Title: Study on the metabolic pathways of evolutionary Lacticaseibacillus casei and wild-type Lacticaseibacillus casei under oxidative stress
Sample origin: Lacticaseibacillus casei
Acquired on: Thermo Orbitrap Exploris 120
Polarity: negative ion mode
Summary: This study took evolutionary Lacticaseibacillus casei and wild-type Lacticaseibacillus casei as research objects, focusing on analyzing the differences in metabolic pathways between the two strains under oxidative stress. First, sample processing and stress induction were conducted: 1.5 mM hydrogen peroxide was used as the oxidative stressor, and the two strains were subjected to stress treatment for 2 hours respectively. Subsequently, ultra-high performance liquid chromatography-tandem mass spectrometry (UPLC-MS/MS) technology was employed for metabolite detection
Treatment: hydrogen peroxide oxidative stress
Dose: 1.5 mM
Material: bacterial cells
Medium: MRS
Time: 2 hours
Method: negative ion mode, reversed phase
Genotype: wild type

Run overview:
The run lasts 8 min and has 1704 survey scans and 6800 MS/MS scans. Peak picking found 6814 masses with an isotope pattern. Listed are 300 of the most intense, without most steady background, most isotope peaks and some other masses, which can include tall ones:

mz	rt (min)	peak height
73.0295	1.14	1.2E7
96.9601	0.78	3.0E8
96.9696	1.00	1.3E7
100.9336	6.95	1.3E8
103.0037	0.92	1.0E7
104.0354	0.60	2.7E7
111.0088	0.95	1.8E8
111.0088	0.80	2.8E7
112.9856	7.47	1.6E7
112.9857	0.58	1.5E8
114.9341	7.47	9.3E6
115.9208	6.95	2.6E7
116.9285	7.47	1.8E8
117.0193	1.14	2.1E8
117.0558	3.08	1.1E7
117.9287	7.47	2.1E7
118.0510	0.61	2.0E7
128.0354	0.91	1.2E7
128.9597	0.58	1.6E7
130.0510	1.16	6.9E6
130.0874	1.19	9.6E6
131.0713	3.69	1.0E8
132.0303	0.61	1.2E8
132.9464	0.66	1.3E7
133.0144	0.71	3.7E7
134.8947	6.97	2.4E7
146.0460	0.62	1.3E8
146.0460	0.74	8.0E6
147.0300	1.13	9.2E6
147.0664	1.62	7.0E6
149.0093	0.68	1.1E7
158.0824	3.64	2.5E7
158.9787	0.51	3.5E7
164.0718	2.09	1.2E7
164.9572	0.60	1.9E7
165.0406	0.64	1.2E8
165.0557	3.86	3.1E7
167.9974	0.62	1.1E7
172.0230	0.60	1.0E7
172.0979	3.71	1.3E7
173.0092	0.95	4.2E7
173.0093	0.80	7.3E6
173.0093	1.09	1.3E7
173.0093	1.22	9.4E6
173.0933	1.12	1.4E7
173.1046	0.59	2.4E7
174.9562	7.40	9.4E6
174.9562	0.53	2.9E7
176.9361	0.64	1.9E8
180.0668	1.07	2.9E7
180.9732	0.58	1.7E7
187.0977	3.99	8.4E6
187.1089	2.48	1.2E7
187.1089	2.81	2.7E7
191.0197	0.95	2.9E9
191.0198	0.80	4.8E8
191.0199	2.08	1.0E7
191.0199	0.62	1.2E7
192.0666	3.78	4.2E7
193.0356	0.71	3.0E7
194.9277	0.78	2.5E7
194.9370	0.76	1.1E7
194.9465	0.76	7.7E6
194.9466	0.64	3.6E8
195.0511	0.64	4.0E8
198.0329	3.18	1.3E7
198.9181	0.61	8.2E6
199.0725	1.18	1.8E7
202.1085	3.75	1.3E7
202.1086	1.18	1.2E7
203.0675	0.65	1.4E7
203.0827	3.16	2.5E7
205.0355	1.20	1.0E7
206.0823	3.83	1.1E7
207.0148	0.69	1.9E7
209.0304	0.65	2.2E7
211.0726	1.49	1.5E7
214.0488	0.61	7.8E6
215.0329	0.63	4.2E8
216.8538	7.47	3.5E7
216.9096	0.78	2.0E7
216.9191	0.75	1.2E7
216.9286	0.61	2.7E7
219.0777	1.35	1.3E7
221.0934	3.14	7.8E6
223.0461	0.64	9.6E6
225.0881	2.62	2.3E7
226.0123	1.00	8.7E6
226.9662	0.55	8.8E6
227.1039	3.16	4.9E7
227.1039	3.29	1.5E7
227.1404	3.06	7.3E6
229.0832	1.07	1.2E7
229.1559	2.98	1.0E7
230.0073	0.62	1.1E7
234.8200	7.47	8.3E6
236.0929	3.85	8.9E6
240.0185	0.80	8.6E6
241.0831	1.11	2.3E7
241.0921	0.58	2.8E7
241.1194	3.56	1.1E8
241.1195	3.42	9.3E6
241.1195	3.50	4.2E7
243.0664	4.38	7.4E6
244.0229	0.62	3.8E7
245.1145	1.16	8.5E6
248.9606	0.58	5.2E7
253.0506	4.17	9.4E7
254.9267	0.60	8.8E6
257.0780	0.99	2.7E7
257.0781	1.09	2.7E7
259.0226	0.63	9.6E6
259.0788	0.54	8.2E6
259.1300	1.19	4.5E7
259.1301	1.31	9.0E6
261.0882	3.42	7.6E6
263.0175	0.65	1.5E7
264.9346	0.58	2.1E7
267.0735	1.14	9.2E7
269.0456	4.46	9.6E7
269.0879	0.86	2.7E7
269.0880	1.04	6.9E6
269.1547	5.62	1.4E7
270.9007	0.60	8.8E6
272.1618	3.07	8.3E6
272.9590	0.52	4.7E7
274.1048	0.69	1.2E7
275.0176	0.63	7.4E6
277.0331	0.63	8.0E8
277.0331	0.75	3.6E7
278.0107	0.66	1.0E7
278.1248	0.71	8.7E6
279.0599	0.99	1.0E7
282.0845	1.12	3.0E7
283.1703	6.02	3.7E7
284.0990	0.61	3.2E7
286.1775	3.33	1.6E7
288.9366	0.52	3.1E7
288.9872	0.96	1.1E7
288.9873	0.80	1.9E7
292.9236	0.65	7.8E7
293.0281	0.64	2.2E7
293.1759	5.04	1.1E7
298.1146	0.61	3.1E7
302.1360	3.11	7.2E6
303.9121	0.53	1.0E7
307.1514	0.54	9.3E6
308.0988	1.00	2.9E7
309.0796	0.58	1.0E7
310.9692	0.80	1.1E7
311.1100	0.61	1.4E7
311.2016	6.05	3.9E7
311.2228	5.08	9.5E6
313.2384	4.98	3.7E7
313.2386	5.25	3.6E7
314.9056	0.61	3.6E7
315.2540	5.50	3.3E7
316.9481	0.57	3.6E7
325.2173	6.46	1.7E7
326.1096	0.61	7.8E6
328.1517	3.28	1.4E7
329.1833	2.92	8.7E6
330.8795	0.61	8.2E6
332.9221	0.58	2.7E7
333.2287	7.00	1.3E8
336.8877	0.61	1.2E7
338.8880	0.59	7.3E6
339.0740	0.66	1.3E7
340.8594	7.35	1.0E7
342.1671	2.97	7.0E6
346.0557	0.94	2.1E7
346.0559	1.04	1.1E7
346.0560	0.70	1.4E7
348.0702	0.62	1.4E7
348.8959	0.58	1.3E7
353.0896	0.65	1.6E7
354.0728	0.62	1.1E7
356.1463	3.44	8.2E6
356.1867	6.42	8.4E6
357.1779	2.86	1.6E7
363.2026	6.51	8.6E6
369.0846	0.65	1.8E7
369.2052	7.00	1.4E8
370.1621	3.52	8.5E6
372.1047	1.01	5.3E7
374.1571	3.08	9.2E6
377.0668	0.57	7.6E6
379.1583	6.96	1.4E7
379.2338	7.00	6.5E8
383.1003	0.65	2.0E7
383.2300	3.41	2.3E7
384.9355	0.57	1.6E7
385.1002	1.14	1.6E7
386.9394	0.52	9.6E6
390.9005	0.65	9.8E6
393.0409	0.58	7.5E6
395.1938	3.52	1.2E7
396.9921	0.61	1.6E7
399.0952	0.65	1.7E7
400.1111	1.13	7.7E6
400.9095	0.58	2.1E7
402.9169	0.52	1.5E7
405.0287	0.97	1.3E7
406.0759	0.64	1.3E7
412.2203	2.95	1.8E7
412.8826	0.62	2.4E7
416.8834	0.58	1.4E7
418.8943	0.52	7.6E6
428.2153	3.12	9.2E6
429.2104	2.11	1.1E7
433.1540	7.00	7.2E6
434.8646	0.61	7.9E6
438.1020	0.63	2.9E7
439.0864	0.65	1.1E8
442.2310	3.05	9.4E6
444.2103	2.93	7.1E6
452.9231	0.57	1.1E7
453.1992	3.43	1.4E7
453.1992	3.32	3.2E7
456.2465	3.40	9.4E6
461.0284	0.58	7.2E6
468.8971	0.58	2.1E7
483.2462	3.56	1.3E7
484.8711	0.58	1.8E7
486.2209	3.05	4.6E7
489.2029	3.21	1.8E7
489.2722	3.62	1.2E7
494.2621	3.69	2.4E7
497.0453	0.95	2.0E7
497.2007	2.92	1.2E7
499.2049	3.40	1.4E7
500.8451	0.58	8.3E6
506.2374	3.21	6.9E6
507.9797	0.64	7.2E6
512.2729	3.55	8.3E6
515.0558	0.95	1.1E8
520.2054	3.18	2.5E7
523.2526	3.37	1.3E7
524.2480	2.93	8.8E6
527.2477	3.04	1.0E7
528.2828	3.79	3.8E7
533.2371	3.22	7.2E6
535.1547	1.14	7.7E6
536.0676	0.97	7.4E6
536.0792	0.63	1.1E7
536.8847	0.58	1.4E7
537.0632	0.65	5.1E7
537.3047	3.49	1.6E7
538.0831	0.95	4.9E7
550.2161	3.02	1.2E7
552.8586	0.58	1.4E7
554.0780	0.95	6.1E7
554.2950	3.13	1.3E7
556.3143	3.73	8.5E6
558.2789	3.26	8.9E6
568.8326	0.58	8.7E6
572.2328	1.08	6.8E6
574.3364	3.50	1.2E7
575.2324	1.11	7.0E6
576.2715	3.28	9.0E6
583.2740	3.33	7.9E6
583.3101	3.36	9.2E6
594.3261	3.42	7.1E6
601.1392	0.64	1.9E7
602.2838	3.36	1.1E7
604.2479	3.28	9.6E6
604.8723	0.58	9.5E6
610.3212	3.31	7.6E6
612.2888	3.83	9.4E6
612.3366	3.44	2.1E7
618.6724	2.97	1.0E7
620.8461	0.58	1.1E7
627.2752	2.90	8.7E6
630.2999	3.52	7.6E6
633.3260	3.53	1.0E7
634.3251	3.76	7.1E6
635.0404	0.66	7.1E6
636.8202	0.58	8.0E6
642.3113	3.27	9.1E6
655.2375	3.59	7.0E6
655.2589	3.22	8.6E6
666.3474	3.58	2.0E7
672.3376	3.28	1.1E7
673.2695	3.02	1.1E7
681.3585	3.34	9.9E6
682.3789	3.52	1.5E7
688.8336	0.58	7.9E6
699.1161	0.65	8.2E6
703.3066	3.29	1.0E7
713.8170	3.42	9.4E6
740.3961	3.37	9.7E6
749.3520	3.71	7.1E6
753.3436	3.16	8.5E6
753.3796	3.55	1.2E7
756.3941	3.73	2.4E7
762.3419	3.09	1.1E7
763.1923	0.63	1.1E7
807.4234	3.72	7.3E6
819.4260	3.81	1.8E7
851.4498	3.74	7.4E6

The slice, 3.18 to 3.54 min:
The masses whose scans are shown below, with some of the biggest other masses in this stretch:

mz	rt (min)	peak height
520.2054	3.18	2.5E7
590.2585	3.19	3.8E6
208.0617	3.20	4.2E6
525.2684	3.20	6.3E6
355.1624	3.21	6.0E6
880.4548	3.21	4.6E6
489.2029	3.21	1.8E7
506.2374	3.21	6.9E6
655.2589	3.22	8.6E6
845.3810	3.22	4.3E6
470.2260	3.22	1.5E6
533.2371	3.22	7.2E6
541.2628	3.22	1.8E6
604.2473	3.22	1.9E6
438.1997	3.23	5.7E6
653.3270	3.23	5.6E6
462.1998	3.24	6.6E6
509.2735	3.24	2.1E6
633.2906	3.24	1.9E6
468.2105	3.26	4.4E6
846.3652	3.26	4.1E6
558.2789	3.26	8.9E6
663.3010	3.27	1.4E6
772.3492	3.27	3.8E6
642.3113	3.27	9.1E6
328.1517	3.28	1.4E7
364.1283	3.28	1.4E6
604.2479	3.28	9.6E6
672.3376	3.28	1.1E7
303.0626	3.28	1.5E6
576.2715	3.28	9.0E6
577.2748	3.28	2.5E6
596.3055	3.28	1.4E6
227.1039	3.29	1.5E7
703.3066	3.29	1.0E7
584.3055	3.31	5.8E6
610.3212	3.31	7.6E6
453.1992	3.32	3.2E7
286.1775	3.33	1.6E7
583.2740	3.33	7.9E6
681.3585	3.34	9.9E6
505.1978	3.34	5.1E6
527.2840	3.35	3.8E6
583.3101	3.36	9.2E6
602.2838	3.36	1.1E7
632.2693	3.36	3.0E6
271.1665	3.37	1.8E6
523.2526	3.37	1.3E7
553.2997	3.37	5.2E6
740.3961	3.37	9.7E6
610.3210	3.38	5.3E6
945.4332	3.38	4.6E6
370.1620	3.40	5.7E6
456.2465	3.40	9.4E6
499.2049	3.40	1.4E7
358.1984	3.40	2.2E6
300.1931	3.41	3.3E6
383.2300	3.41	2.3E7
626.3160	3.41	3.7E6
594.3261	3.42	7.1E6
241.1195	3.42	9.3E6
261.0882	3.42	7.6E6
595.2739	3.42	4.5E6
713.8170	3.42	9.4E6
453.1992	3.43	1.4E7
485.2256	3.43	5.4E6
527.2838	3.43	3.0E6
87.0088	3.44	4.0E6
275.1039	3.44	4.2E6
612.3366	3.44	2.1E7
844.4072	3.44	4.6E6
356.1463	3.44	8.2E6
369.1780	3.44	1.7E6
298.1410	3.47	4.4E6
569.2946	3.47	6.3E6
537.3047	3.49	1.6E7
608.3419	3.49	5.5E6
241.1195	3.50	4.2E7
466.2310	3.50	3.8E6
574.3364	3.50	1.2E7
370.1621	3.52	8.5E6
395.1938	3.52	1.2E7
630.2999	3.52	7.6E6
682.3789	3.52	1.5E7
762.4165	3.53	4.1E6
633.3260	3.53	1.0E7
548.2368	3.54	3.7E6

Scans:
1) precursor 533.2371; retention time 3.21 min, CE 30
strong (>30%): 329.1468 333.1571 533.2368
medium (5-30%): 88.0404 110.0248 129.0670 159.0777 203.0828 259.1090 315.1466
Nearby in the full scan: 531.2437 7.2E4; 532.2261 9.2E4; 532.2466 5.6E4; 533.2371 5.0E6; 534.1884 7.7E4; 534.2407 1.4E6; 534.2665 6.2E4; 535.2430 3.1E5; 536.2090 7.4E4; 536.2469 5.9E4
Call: Likely formula C24H34N6O8 ([M-H]-, ion C24H33N6O8-).
Peak formulas, by exact mass: m/z 88.0404 C3H6NO2- | m/z 110.0248 C5H4NO2- | m/z 129.0670 C5H9N2O2- | m/z 159.0777 C6H11N2O3- | m/z 203.0828 C11H11N2O2- | m/z 259.1090 C14H15N2O3- | m/z 315.1466 C16H19N4O3- | m/z 329.1468 C13H21N4O6- | m/z 333.1571 C16H21N4O4- | m/z 533.2368 C24H33N6O8- (precursor)
Chance of each structure for C24H34N6O8 [M-H]-: CC(NC(=O)C(C)NC(=O)CNC(=O)C1CC(O)CN1C(=O)C(Cc1ccccc1)NC(=O)CN)C(=O)O (in silico) 17% | none of these 83%

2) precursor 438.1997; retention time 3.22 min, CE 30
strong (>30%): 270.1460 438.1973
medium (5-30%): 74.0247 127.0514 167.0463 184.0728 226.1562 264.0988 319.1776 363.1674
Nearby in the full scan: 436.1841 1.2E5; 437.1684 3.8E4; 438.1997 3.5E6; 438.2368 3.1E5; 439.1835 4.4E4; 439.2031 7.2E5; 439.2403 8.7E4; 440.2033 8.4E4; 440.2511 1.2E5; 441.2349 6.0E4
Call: Likely formula C19H29N5O7 ([M-H]-, ion C19H28N5O7-). Class: Polypeptides.
Peak formulas, by exact mass: m/z 74.0247 C2H4NO2- | m/z 127.0514 C5H7N2O2- | m/z 167.0463 C7H7N2O3- | m/z 184.0728 C7H10N3O3- | m/z 226.1562 C11H20N3O2- | m/z 264.0988 C12H14N3O4- | m/z 270.1460 C12H20N3O4- | m/z 319.1776 C16H23N4O3- | m/z 363.1674 C17H23N4O5- (C2H5NO2 lost) | m/z 438.1973 C19H28N5O7- (precursor)
Chance of each structure for C19H29N5O7 [M-H]-: CC(C)C(NC(=O)C1CCCN1C(=O)CNC(=O)C1CCC(=O)N1)C(=O)NCC(=O)O (in silico) 12% | none of these 88%

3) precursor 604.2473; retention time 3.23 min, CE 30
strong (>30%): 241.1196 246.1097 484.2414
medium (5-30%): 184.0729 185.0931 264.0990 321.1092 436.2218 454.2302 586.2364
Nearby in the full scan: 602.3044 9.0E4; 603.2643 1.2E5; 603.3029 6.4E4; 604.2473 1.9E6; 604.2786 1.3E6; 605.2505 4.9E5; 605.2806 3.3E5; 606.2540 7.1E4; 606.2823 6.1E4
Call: Likely formula C24H39N5O13 ([M-H]-, ion C24H38N5O13-).
Peak formulas, by exact mass: m/z 184.0729 C7H10N3O3- | m/z 185.0931 C8H13N2O3- | m/z 241.1196 C11H17N2O4- | m/z 246.1097 C9H16N3O5- | m/z 264.0990 C12H14N3O4- | m/z 321.1092 C15H17N2O6- | m/z 436.2218 C22H32N2O7-• | m/z 586.2364 C24H36N5O12- (H2O lost)

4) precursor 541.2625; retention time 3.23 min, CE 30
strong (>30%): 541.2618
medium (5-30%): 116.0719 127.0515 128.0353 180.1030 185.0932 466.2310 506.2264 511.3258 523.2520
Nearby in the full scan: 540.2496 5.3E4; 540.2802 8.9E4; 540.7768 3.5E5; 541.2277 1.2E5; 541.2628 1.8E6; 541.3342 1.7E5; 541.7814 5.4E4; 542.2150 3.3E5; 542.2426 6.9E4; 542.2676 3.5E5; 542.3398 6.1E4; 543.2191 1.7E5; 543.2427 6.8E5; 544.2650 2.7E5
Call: Composition C23H37N6O9-; not identified further. Class: Polypeptides.
Peak formulas, by exact mass: m/z 116.0719 C5H10NO2- | m/z 127.0515 C5H7N2O2- | m/z 128.0353 C5H6NO3- | m/z 180.1030 C10H14NO2- | m/z 185.0932 C8H13N2O3- | m/z 466.2310 C21H32N5O7- (C2H5NO2 lost) | m/z 506.2264 C23H32N5O8- (H2O + NH3 lost) | m/z 523.2520 C23H35N6O8- (H2O lost) | m/z 541.2618 C23H37N6O9- (precursor)

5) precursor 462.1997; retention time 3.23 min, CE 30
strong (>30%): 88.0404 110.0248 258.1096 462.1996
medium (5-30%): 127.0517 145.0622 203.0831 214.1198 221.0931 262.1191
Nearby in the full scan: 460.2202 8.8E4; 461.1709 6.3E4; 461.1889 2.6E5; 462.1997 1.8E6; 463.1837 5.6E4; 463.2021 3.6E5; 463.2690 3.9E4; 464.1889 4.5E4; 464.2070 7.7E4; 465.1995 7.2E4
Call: Likely formula C21H29N5O7 ([M-H]-, ion C21H28N5O7-). Class: Carboxylic acids and derivatives.
Peak formulas, by exact mass: m/z 88.0404 C3H6NO2- | m/z 110.0248 C5H4NO2- | m/z 127.0517 C5H7N2O2- | m/z 145.0622 C5H9N2O3- | m/z 203.0831 C11H11N2O2- | m/z 214.1198 C9H16N3O3- | m/z 221.0931 C11H13N2O3- | m/z 258.1096 C10H16N3O5- | m/z 262.1191 C13H16N3O3- | m/z 462.1996 C21H28N5O7- (precursor)
Chance of each structure for C21H29N5O7 [M-H]-: CC(NC(=O)CNC(=O)C1CC(O)CN1C(=O)C(Cc1ccccc1)NC(=O)CN)C(=O)O (in silico) 21% | none of these 79%

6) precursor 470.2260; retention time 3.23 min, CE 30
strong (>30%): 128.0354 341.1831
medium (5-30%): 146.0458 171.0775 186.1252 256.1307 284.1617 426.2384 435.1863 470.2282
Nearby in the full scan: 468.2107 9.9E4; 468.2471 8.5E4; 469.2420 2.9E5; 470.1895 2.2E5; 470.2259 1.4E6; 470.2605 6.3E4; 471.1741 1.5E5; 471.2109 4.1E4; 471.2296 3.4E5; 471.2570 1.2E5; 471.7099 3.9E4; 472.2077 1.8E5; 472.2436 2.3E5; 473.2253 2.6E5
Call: Composition C20H32N5O8-; not identified further.
Peak formulas, by exact mass: m/z 128.0354 C5H6NO3- | m/z 146.0458 C5H8NO4- | m/z 171.0775 C7H11N2O3- | m/z 186.1252 C8H16N3O2- | m/z 256.1307 C11H18N3O4- | m/z 284.1617 C13H22N3O4- | m/z 341.1831 C15H25N4O5- | m/z 470.2282 C20H32N5O8- (precursor)

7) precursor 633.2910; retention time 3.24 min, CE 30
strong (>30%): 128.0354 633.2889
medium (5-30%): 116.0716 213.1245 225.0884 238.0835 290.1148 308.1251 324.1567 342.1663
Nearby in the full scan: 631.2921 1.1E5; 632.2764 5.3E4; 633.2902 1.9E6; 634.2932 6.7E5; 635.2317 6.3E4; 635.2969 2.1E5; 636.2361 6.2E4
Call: Likely formula C29H42N6O10 ([M-H]-, ion C29H41N6O10-).
Peak formulas, by exact mass: m/z 116.0716 C5H10NO2- | m/z 128.0354 C5H6NO3- | m/z 213.1245 C10H17N2O3- | m/z 225.0884 C10H13N2O4- | m/z 238.0835 C10H12N3O4- | m/z 290.1148 C14H16N3O4- | m/z 308.1251 C14H18N3O5- | m/z 324.1567 C15H22N3O5- | m/z 342.1663 C15H24N3O6- | m/z 633.2889 C29H41N6O10- (precursor)
Chance of each structure for C29H42N6O10 [M-H]-: CC(C)C(NC(=O)C1CCCN1C(=O)C(CCC(=O)O)NC(=O)C(CCC(N)=O)NC(=O)C(N)Cc1ccc(O)cc1)C(=O)O (in silico) 14% | none of these 86%

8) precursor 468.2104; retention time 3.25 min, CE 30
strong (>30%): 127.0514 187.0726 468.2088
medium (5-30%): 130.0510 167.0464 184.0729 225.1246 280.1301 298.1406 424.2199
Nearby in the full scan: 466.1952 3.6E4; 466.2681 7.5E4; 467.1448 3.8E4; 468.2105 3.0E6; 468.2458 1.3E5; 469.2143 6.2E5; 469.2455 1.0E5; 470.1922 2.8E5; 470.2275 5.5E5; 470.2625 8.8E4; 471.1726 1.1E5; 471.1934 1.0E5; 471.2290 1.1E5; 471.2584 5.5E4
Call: Likely formula C20H31N5O8 ([M-H]-, ion C20H30N5O8-).
Peak formulas, by exact mass: m/z 127.0514 C5H7N2O2- | m/z 130.0510 C5H8NO3- | m/z 167.0464 C7H7N2O3- | m/z 184.0729 C7H10N3O3- | m/z 187.0726 C7H11N2O4- | m/z 225.1246 C11H17N2O3- | m/z 280.1301 C13H18N3O4- | m/z 298.1406 C13H20N3O5- | m/z 424.2199 C19H30N5O6- (CO2 lost) | m/z 468.2088 C20H30N5O8- (precursor)

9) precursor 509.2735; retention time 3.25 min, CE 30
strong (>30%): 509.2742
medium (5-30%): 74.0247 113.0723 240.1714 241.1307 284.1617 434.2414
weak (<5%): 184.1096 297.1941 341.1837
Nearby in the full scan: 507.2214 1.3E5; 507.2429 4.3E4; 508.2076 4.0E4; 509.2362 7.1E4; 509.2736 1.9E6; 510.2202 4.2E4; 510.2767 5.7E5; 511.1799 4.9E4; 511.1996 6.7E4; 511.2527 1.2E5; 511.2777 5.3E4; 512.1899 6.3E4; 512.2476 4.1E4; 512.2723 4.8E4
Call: Likely formula C23H38N6O7 ([M-H]-, ion C23H37N6O7-). Class: Polypeptides.
Peak formulas, by exact mass: m/z 74.0247 C2H4NO2- | m/z 113.0723 C5H9N2O- | m/z 184.1096 C8H14N3O2- | m/z 240.1714 C12H22N3O2- | m/z 241.1307 C10H17N4O3- | m/z 284.1617 C13H22N3O4- | m/z 297.1941 C14H25N4O3- | m/z 341.1837 C15H25N4O5- | m/z 434.2414 C21H32N5O5- (C2H5NO2 lost) | m/z 509.2742 C23H37N6O7- (precursor)

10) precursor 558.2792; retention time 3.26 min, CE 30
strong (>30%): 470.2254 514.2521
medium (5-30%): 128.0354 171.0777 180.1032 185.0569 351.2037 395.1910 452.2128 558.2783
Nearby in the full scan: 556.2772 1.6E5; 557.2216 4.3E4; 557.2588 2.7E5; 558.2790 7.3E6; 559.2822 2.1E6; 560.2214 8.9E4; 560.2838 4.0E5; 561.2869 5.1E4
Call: Likely formula C24H41N5O10 ([M-H]-, ion C24H40N5O10-). Class: Polypeptides.
Peak formulas, by exact mass: m/z 128.0354 C5H6NO3- | m/z 171.0777 C7H11N2O3- | m/z 180.1032 C10H14NO2- | m/z 185.0569 C7H9N2O4- | m/z 351.2037 C17H27N4O4- | m/z 452.2128 C17H32N4O10-• | m/z 470.2254 C20H32N5O8- (C4H8O2 lost) | m/z 514.2521 C22H36N5O9- (C2H4O lost) | m/z 558.2783 C24H40N5O10- (precursor)

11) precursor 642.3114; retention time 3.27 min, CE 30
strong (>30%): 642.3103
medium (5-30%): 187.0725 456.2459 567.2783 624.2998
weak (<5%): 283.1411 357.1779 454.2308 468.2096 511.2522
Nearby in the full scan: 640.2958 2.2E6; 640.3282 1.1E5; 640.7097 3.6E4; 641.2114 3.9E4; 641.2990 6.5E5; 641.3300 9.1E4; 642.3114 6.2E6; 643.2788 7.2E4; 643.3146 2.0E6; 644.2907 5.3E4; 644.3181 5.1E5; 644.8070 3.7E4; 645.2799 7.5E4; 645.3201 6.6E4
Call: Likely formula C27H45N7O11 ([M-H]-, ion C27H44N7O11-).
Peak formulas, by exact mass: m/z 187.0725 C7H11N2O4- | m/z 283.1411 C12H19N4O4- | m/z 357.1779 C15H25N4O6- | m/z 468.2096 C20H30N5O8- | m/z 511.2522 C22H35N6O8- | m/z 567.2783 C25H39N6O9- (C2H5NO2 lost) | m/z 624.2998 C27H42N7O10- (H2O lost) | m/z 642.3103 C27H44N7O11- (precursor)

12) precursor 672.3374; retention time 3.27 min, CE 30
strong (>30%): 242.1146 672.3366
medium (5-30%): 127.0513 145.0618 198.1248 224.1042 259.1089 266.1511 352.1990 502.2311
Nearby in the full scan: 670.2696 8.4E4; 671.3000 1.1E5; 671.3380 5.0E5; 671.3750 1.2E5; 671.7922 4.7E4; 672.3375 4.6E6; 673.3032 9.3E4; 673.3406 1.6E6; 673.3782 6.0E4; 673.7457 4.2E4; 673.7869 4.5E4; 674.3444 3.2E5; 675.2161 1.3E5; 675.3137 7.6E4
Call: Likely formula C32H47N7O9 ([M-H]-, ion C32H46N7O9-).
Peak formulas, by exact mass: m/z 127.0513 C5H7N2O2- | m/z 145.0618 C5H9N2O3- | m/z 198.1248 C9H16N3O2- | m/z 224.1042 C10H14N3O3- | m/z 242.1146 C10H16N3O4- | m/z 259.1089 C14H15N2O3- | m/z 266.1511 C13H20N3O3- | m/z 352.1990 C16H26N5O4- | m/z 502.2311 C24H32N5O7- | m/z 672.3366 C32H46N7O9- (precursor)
Chance of each structure for C32H47N7O9 [M-H]-: CC(N)C(=O)NC(C(=O)N1CCCC1C(=O)NC(Cc1ccc(O)cc1)C(=O)N1CCCC1C(=O)NC(CCC(N)=O)C(=O)O)C(C)C 16% | CC(=O)NC(CCCCN)C(=O)N1CCCC1C(=O)NC(Cc1ccc(O)cc1)C(=O)N1CCCC1C(=O)NC(CCC(N)=O)C(=O)O (in silico) 5% | none of these 79%

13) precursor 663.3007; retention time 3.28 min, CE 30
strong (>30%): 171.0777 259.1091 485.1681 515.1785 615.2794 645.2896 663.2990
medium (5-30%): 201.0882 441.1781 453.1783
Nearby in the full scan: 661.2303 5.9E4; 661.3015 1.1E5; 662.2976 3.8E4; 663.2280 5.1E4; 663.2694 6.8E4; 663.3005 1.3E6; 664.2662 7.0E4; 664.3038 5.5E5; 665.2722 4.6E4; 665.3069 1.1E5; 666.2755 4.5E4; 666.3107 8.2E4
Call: Likely formula C30H44N6O11 ([M-H]-, ion C30H43N6O11-). Class: Polypeptides.
Peak formulas, by exact mass: m/z 171.0777 C7H11N2O3- | m/z 201.0882 C8H13N2O4- | m/z 259.1091 C14H15N2O3- | m/z 441.1781 C22H25N4O6- | m/z 453.1783 C23H25N4O6- | m/z 485.1681 C23H25N4O8- | m/z 515.1785 C24H27N4O9- | m/z 615.2794 C29H39N6O9- (CH4O2 lost) | m/z 645.2896 C30H41N6O10- (H2O lost) | m/z 663.2990 C30H43N6O11- (precursor)

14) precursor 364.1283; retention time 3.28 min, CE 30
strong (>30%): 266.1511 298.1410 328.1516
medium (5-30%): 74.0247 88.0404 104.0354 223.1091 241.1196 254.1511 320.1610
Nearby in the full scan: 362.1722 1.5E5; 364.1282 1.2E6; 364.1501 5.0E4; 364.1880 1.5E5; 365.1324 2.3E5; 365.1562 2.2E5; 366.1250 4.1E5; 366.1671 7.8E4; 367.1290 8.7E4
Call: Likely formula C14H23N3O6 ([M+Cl]-, ion C14H23ClN3O6-).
Peak formulas, by exact mass: m/z 74.0247 C2H4NO2- | m/z 88.0404 C3H6NO2- | m/z 104.0354 C3H6NO3- | m/z 223.1091 C11H15N2O3- | m/z 241.1196 C11H17N2O4- | m/z 254.1511 C12H20N3O3- | m/z 266.1511 C13H20N3O3- (CH3ClO3 lost) | m/z 298.1410 C13H20N3O5- (CH3ClO lost) | m/z 328.1516 C14H22N3O6- (HCl lost)
Chance of each structure for C14H23N3O6 [M+Cl]-: CCC(C)C(NC(=O)C1CCC(=O)N1)C(=O)NC(CO)C(=O)O (in silico) 9% | CC(C)CC(NC(=O)C1CCC(=O)N1)C(=O)NC(CO)C(=O)O (in silico) 6% | none of these 85%

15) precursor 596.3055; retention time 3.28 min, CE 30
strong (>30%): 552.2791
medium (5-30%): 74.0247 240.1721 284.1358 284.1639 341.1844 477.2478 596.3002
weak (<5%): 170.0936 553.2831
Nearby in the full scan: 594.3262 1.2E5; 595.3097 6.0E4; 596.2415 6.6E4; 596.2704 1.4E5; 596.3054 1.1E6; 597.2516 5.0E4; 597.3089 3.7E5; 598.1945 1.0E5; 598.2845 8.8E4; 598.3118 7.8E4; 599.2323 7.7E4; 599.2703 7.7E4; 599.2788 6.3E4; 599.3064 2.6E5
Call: Likely formula C26H43N7O9 ([M-H]-, ion C26H42N7O9-). Class: Polypeptides.
Peak formulas, by exact mass: m/z 74.0247 C2H4NO2- | m/z 170.0936 C7H12N3O2- | m/z 240.1721 C12H22N3O2- | m/z 477.2478 C22H33N6O6- | m/z 552.2791 C24H38N7O8- (C2H4O lost) | m/z 596.3002 C26H42N7O9- (precursor)

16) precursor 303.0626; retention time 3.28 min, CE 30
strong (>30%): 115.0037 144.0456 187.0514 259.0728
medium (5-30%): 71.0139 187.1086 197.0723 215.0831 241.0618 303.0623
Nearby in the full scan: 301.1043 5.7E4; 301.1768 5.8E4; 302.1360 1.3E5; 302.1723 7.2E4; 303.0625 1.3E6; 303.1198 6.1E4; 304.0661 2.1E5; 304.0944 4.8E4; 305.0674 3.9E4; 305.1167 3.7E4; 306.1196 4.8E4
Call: Composition C14H11N2O6-; not identified further. Class: Carboxylic acids and derivatives.
Peak formulas, by exact mass: m/z 71.0139 C3H3O2- | m/z 115.0037 C4H3O4- | m/z 144.0456 C9H6NO- | m/z 187.0514 C10H7N2O2- | m/z 197.0723 C12H9N2O- | m/z 215.0831 C12H11N2O2- (C2O4 lost) | m/z 241.0618 C13H9N2O3- (CH2O3 lost) | m/z 259.0728 C13H11N2O4- (CO2 lost) | m/z 303.0623 C14H11N2O6- (precursor)

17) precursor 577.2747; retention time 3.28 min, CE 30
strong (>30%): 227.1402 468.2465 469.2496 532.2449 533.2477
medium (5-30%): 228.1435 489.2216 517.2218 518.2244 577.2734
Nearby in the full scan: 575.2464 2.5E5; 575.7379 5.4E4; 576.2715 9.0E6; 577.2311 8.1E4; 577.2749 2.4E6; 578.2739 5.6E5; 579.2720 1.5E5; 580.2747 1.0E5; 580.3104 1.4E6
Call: Likely formula C24H43N5O9S ([M-H]-, ion C24H42N5O9S-). What was isolated is the M+1 isotope of that ion.

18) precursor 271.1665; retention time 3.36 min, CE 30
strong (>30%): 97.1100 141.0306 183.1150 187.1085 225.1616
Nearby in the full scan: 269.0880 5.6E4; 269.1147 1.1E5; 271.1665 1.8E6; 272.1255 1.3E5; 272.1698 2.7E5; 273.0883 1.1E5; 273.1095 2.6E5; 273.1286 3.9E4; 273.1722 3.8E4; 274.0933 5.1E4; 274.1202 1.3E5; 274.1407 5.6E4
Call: Composition C13H23N2O4-; not identified further.
Peak formulas, by exact mass: m/z 141.0306 C5H5N2O3- | m/z 187.1085 C8H15N2O3- (C5H8O lost) | m/z 225.1616 C12H21N2O2- (CH2O2 lost)

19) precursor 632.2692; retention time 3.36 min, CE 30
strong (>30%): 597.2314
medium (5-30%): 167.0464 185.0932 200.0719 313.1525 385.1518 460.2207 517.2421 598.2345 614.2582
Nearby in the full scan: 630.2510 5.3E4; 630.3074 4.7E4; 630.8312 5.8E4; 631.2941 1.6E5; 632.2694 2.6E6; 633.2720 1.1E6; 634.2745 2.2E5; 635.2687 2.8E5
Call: Likely formula C28H39N7O10 ([M-H]-, ion C28H38N7O10-). Class: Polypeptides.
Peak formulas, by exact mass: m/z 167.0464 C7H7N2O3- | m/z 185.0932 C8H13N2O3- | m/z 200.0719 C12H10NO2- | m/z 313.1525 C13H21N4O5- | m/z 385.1518 C19H21N4O5- | m/z 460.2207 C22H30N5O6- | m/z 517.2421 C24H33N6O7- | m/z 597.2314 C28H33N6O9- (H2O + NH3 lost) | m/z 614.2582 C28H36N7O9- (H2O lost)
Chance of each structure for C28H39N7O10 [M-H]-: CC(NC(=O)C1CCCN1C(=O)CNC(=O)C(C)NC(=O)C(Cc1ccccc1)NC(=O)CNC(=O)C(N)CC(=O)O)C(=O)O (in silico) 21% | none of these 79%

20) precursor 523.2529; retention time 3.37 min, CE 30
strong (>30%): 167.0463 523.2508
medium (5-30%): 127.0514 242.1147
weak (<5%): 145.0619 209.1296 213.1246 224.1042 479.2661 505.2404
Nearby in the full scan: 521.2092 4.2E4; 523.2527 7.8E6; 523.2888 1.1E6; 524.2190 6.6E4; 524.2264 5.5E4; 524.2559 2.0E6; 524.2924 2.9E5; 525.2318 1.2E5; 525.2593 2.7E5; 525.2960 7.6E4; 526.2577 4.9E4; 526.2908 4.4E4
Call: Likely formula C23H36N6O8 ([M-H]-, ion C23H35N6O8-).
Peak formulas, by exact mass: m/z 127.0514 C5H7N2O2- | m/z 145.0619 C5H9N2O3- | m/z 167.0463 C7H7N2O3- | m/z 209.1296 C11H17N2O2- | m/z 213.1246 C10H17N2O3- | m/z 224.1042 C10H14N3O3- | m/z 242.1147 C10H16N3O4- | m/z 505.2404 C23H33N6O7- (H2O lost) | m/z 523.2508 C23H35N6O8- (precursor)

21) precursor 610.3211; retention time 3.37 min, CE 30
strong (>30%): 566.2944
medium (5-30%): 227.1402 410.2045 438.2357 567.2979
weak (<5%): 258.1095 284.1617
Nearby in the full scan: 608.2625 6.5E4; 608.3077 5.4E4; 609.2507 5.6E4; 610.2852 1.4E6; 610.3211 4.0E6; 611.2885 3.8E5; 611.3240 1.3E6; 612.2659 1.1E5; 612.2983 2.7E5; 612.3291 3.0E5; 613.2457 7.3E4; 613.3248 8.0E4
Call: Likely formula C27H45N7O9 ([M-H]-, ion C27H44N7O9-).
Peak formulas, by exact mass: m/z 227.1402 C11H19N2O3- | m/z 410.2045 C18H28N5O6- | m/z 438.2357 C20H32N5O6- | m/z 566.2944 C25H40N7O8- (C2H4O lost)

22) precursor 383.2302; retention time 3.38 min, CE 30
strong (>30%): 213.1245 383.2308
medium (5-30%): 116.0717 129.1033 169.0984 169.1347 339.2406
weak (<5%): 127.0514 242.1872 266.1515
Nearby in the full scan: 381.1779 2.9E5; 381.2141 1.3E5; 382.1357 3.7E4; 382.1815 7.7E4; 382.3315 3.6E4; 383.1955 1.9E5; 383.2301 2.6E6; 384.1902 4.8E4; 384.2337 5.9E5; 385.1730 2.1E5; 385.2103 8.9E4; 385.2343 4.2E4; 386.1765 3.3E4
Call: Likely formula C18H32N4O5 ([M-H]-, ion C18H31N4O5-). Class: Polypeptides.
Peak formulas, by exact mass: m/z 116.0717 C5H10NO2- | m/z 127.0514 C5H7N2O2- | m/z 129.1033 C6H13N2O- | m/z 169.0984 C8H13N2O2- | m/z 169.1347 C9H17N2O- | m/z 213.1245 C10H17N2O3- | m/z 242.1872 C12H24N3O2- | m/z 266.1515 C13H20N3O3- | m/z 339.2406 C17H31N4O3- (CO2 lost) | m/z 383.2308 C18H31N4O5- (precursor)

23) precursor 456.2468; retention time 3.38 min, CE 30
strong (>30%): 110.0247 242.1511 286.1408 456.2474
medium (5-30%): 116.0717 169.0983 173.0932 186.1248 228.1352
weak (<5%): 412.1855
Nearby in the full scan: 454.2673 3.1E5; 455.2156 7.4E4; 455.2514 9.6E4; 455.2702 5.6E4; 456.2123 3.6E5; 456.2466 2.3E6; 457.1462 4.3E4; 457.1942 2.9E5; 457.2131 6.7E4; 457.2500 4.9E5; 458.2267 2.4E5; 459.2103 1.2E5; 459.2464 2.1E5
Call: Likely formula C20H35N5O7 ([M-H]-, ion C20H34N5O7-). Class: Carboxylic acids and derivatives.
Peak formulas, by exact mass: m/z 110.0247 C5H4NO2- | m/z 116.0717 C5H10NO2- | m/z 169.0983 C8H13N2O2- | m/z 173.0932 C7H13N2O3- | m/z 186.1248 C8H16N3O2- | m/z 228.1352 C10H18N3O3- | m/z 242.1511 C11H20N3O3- | m/z 286.1408 C12H20N3O5- | m/z 456.2474 C20H34N5O7- (precursor)

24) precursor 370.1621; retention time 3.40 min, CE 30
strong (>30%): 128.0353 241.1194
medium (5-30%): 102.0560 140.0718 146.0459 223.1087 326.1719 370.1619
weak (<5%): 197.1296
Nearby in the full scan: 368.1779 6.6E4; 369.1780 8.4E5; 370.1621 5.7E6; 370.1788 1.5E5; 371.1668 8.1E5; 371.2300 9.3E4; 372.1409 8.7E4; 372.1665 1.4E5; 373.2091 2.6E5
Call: Composition C16H24N3O7-; not identified further. Class: Polypeptides.
Peak formulas, by exact mass: m/z 102.0560 C4H8NO2- | m/z 128.0353 C5H6NO3- | m/z 140.0718 C7H10NO2- | m/z 146.0459 C5H8NO4- | m/z 223.1087 C11H15N2O3- | m/z 241.1194 C11H17N2O4- | m/z 326.1719 C15H24N3O5- (CO2 lost) | m/z 370.1619 C16H24N3O7- (precursor)

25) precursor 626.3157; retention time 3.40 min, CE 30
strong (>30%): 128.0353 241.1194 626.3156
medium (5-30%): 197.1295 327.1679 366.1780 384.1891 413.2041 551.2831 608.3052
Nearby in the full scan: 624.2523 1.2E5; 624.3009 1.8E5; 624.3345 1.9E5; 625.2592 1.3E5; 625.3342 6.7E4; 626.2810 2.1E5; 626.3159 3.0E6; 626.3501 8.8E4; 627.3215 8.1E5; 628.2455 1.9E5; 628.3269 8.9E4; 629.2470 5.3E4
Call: Likely formula C27H45N7O10 ([M-H]-, ion C27H44N7O10-).
Peak formulas, by exact mass: m/z 128.0353 C5H6NO3- | m/z 197.1295 C10H17N2O2- | m/z 241.1194 C11H17N2O4- | m/z 327.1679 C14H23N4O5- | m/z 384.1891 C16H26N5O6- | m/z 413.2041 C18H29N4O7- | m/z 551.2831 C25H39N6O8- (C2H5NO2 lost) | m/z 608.3052 C27H42N7O9- (H2O lost) | m/z 626.3156 C27H44N7O10- (precursor)

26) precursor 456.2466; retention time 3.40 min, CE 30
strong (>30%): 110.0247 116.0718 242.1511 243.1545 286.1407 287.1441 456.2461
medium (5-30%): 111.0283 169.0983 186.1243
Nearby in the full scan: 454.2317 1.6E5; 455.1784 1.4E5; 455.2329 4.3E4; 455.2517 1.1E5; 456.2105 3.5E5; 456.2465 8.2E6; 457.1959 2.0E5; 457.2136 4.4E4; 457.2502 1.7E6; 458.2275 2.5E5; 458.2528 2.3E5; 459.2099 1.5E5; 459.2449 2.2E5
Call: Likely formula C20H35N5O7 ([M-H]-, ion C20H34N5O7-).
Peak formulas, by exact mass: m/z 110.0247 C5H4NO2- | m/z 116.0718 C5H10NO2- | m/z 169.0983 C8H13N2O2- | m/z 186.1243 C8H16N3O2- | m/z 242.1511 C11H20N3O3- | m/z 286.1407 C12H20N3O5- | m/z 456.2461 C20H34N5O7- (precursor)

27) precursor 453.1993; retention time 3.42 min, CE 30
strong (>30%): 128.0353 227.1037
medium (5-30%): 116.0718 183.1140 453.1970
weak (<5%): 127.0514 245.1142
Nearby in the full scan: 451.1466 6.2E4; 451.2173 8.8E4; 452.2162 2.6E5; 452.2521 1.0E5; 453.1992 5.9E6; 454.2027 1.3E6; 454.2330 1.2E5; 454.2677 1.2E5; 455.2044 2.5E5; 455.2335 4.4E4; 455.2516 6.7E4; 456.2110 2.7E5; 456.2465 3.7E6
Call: Likely formula C20H30N4O8 ([M-H]-, ion C20H29N4O8-). Class: Polypeptides.
Peak formulas, by exact mass: m/z 116.0718 C5H10NO2- | m/z 127.0514 C5H7N2O2- | m/z 128.0353 C5H6NO3- | m/z 183.1140 C9H15N2O2- | m/z 227.1037 C10H15N2O4- | m/z 245.1142 C10H17N2O5- | m/z 453.1970 C20H29N4O8- (precursor)
Chance of each structure for C20H30N4O8 [M-H]-: CC(C)C(NC(=O)C(CCC(=O)O)NC(=O)C1CCCN1C(=O)C1CCC(=O)N1)C(=O)O (in silico) 16% | none of these 84%

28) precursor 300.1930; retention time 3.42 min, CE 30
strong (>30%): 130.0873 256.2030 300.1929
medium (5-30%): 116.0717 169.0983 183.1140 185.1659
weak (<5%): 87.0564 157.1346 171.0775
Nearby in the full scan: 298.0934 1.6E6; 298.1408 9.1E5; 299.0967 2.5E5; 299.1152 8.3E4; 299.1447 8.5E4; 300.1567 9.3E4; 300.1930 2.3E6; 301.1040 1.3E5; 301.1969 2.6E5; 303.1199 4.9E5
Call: Composition C14H26N3O4-; not identified further. Possibly formed in the source.
Peak formulas, by exact mass: m/z 116.0717 C5H10NO2- | m/z 130.0873 C6H12NO2- | m/z 169.0983 C8H13N2O2- | m/z 171.0775 C7H11N2O3- | m/z 183.1140 C9H15N2O2- | m/z 185.1659 C10H21N2O- | m/z 256.2030 C13H26N3O2- (CO2 lost) | m/z 300.1929 C14H26N3O4- (precursor)

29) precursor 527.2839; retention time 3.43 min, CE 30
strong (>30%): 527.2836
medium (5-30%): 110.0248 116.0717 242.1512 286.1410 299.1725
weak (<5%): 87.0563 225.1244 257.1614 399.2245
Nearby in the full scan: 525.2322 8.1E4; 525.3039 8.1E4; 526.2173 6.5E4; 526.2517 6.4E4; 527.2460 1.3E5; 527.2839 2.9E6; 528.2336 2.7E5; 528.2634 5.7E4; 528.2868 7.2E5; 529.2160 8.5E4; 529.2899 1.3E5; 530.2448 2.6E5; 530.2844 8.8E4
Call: Likely formula C23H40N6O8 ([M-H]-, ion C23H39N6O8-). Class: Polypeptides.
Peak formulas, by exact mass: m/z 87.0563 C3H7N2O- | m/z 110.0248 C5H4NO2- | m/z 116.0717 C5H10NO2- | m/z 225.1244 C11H17N2O3- | m/z 242.1512 C11H20N3O3- | m/z 257.1614 C11H21N4O3- | m/z 286.1410 C12H20N3O5- | m/z 299.1725 C13H23N4O4- | m/z 399.2245 C18H31N4O6- | m/z 527.2836 C23H39N6O8- (precursor)

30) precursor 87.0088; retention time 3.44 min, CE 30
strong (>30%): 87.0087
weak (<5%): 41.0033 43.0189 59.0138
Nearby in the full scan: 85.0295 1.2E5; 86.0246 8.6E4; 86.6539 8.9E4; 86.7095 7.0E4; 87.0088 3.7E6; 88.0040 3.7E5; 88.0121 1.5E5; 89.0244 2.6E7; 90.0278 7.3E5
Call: Composition C3H3O3-; not identified further.
Peak formulas, by exact mass: m/z 41.0033 C2HO- (CH2O2 lost) | m/z 43.0189 C2H3O- (CO2 lost) | m/z 59.0138 C2H3O2- (CO lost) | m/z 87.0087 C3H3O3- (precursor)

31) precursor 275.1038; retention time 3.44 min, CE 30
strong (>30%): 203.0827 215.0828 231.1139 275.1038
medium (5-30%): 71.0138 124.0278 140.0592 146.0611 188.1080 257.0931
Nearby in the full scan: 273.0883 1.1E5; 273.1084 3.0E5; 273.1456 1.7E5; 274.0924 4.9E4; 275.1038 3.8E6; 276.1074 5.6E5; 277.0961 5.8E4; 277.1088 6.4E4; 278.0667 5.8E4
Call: Composition C14H15N2O4-; not identified further. Class: Carboxylic acids and derivatives.
Peak formulas, by exact mass: m/z 71.0138 C3H3O2- | m/z 124.0278 C5H4N2O2-• | m/z 140.0592 C6H8N2O2-• | m/z 146.0611 C9H8NO- | m/z 188.1080 C12H14NO- (C2HNO3 lost) | m/z 203.0827 C11H11N2O2- (C3H4O2 lost) | m/z 215.0828 C12H11N2O2- (C2H4O2 lost) | m/z 231.1139 C13H15N2O2- (CO2 lost) | m/z 257.0931 C14H13N2O3- (H2O lost) | m/z 275.1038 C14H15N2O4- (precursor)

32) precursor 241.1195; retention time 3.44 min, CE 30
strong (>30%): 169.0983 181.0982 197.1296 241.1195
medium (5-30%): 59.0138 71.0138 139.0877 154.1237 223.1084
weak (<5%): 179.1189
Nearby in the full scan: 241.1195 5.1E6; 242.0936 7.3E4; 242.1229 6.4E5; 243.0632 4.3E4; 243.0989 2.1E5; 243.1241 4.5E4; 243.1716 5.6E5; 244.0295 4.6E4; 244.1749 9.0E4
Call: Composition C11H17N2O4-; not identified further. Possibly formed in the source.
Peak formulas, by exact mass: m/z 59.0138 C2H3O2- | m/z 71.0138 C3H3O2- | m/z 139.0877 C7H11N2O- | m/z 154.1237 C9H16NO- (C2HNO3 lost) | m/z 169.0983 C8H13N2O2- (C3H4O2 lost) | m/z 179.1189 C10H15N2O- (CH2O3 lost) | m/z 181.0982 C9H13N2O2- (C2H4O2 lost) | m/z 197.1296 C10H17N2O2- (CO2 lost) | m/z 223.1084 C11H15N2O3- (H2O lost) | m/z 241.1195 C11H17N2O4- (precursor)

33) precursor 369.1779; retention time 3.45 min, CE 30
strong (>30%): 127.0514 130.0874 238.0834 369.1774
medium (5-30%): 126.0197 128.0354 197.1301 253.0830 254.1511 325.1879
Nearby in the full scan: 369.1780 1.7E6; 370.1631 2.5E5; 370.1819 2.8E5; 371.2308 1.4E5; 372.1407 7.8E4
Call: Composition C16H25N4O6-; not identified further. Possibly formed in the source.
Peak formulas, by exact mass: m/z 126.0197 C5H4NO3- | m/z 127.0514 C5H7N2O2- | m/z 128.0354 C5H6NO3- | m/z 130.0874 C6H12NO2- | m/z 197.1301 C10H17N2O2- | m/z 238.0834 C10H12N3O4- | m/z 253.0830 C11H13N2O5- | m/z 254.1511 C12H20N3O3- | m/z 325.1879 C15H25N4O4- (CO2 lost) | m/z 369.1774 C16H25N4O6- (precursor)

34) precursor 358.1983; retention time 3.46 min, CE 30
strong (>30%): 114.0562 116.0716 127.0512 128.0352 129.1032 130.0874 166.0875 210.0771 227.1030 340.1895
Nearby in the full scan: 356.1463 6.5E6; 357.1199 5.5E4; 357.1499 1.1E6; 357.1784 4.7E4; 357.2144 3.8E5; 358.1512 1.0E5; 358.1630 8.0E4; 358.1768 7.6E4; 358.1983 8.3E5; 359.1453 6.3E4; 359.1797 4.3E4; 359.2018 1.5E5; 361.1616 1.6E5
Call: Composition C16H28N3O6-; not identified further.
Peak formulas, by exact mass: m/z 114.0562 C5H8NO2- | m/z 116.0716 C5H10NO2- | m/z 127.0512 C5H7N2O2- | m/z 128.0352 C5H6NO3- | m/z 129.1032 C6H13N2O- | m/z 130.0874 C6H12NO2- | m/z 166.0875 C9H12NO2- | m/z 210.0771 C10H12NO4- | m/z 227.1030 C10H15N2O4-

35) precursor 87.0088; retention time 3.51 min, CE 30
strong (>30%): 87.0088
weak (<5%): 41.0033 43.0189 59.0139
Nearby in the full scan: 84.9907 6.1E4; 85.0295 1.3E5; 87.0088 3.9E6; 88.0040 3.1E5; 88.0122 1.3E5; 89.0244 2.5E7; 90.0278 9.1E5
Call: Composition C3H3O3-; not identified further.
Peak formulas, by exact mass: m/z 41.0033 C2HO- (CH2O2 lost) | m/z 43.0189 C2H3O- (CO2 lost) | m/z 59.0139 C2H3O2- (CO lost) | m/z 87.0088 C3H3O3- (precursor)

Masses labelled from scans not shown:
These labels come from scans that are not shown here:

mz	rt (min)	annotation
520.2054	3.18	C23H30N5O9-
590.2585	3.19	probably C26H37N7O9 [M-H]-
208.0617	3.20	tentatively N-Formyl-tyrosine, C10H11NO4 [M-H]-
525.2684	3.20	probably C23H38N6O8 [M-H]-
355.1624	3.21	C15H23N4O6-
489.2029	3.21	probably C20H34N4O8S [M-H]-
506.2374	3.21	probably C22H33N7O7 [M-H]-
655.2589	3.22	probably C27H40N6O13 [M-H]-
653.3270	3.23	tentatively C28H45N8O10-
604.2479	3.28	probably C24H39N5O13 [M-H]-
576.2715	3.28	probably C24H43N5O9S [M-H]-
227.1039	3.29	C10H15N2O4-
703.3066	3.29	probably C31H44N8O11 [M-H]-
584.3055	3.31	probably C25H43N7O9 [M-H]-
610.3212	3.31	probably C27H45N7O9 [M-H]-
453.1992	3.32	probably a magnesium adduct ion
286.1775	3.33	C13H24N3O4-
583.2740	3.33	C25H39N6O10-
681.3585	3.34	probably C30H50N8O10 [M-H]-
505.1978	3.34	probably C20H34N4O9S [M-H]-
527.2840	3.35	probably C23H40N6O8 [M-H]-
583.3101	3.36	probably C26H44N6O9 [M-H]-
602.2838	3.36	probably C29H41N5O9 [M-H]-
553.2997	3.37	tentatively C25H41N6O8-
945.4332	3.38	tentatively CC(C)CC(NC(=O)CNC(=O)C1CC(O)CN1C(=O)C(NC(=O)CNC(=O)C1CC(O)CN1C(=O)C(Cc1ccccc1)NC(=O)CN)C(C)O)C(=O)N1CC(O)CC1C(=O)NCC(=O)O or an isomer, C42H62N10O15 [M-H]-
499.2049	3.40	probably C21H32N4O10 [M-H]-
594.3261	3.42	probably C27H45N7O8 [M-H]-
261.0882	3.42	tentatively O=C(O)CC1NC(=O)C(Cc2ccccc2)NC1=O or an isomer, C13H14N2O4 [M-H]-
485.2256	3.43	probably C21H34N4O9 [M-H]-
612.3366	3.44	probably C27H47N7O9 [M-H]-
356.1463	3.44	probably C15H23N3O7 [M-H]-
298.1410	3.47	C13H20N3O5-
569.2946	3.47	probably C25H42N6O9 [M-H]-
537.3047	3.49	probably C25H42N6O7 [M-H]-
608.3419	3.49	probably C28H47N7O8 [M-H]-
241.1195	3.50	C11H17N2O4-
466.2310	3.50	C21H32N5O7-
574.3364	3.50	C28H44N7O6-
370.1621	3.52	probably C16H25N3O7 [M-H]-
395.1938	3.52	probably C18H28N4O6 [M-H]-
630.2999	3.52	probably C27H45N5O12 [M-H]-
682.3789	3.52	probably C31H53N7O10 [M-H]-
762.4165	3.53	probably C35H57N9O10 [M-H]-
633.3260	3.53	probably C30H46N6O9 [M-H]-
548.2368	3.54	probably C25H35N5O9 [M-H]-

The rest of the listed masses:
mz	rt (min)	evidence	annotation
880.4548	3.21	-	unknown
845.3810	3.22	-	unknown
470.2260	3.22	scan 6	C20H32N5O8-
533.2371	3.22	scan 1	probably C24H34N6O8 [M-H]-
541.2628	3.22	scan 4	C23H37N6O9-
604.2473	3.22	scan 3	probably C24H39N5O13 [M-H]-
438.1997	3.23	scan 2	probably C19H29N5O7 [M-H]-
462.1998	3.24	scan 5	probably C21H29N5O7 [M-H]-
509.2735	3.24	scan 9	probably C23H38N6O7 [M-H]-
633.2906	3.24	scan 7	probably C29H42N6O10 [M-H]-
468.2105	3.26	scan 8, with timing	C20H30N5O8-, probably an in-source fragment of the molecule that gives 642.3113 (C27H45N7O11)
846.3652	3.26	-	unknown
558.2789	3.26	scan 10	probably C24H41N5O10 [M-H]-
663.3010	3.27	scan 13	probably C30H44N6O11 [M-H]-
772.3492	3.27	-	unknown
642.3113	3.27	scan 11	probably C27H45N7O11 [M-H]-
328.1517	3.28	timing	probably [M-H]- of the molecule that gives 364.1283 (C14H23N3O6)
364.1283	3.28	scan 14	probably C14H23N3O6 [M+Cl]-
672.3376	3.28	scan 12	probably C32H47N7O9 [M-H]-
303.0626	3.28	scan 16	C14H11N2O6-
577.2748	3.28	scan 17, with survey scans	probably an isotope peak of 576.2715
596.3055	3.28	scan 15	probably C26H43N7O9 [M-H]-
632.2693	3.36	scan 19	probably C28H39N7O10 [M-H]-
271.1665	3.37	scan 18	C13H23N2O4-
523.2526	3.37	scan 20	probably C23H36N6O8 [M-H]-
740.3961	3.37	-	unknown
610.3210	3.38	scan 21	probably C27H45N7O9 [M-H]-
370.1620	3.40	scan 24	C16H24N3O7-
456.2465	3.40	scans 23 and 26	probably C20H35N5O7 [M-H]-
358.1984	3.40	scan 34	C16H28N3O6-
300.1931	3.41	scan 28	C14H26N3O4-
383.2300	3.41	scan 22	probably C18H32N4O5 [M-H]-
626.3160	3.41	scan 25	probably C27H45N7O10 [M-H]-
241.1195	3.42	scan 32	C11H17N2O4-
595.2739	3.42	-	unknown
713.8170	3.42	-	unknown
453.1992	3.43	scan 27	probably C20H30N4O8 [M-H]-
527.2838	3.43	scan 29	probably C23H40N6O8 [M-H]-
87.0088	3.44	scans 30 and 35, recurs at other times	C3H3O3- (perhaps background, or a peak's tail)
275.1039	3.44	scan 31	C14H15N2O4-
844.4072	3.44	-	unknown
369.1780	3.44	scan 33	C16H25N4O6-

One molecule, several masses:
- At 3.27 min, 2 masses probably come from one molecule, C27H45N7O11: 642.3113 [M-H]- and 468.2105 fragment.
- At 3.28 min, 2 masses probably come from one molecule, C14H23N3O6: 364.1283 [M+Cl]- and 328.1517 [M-H]-.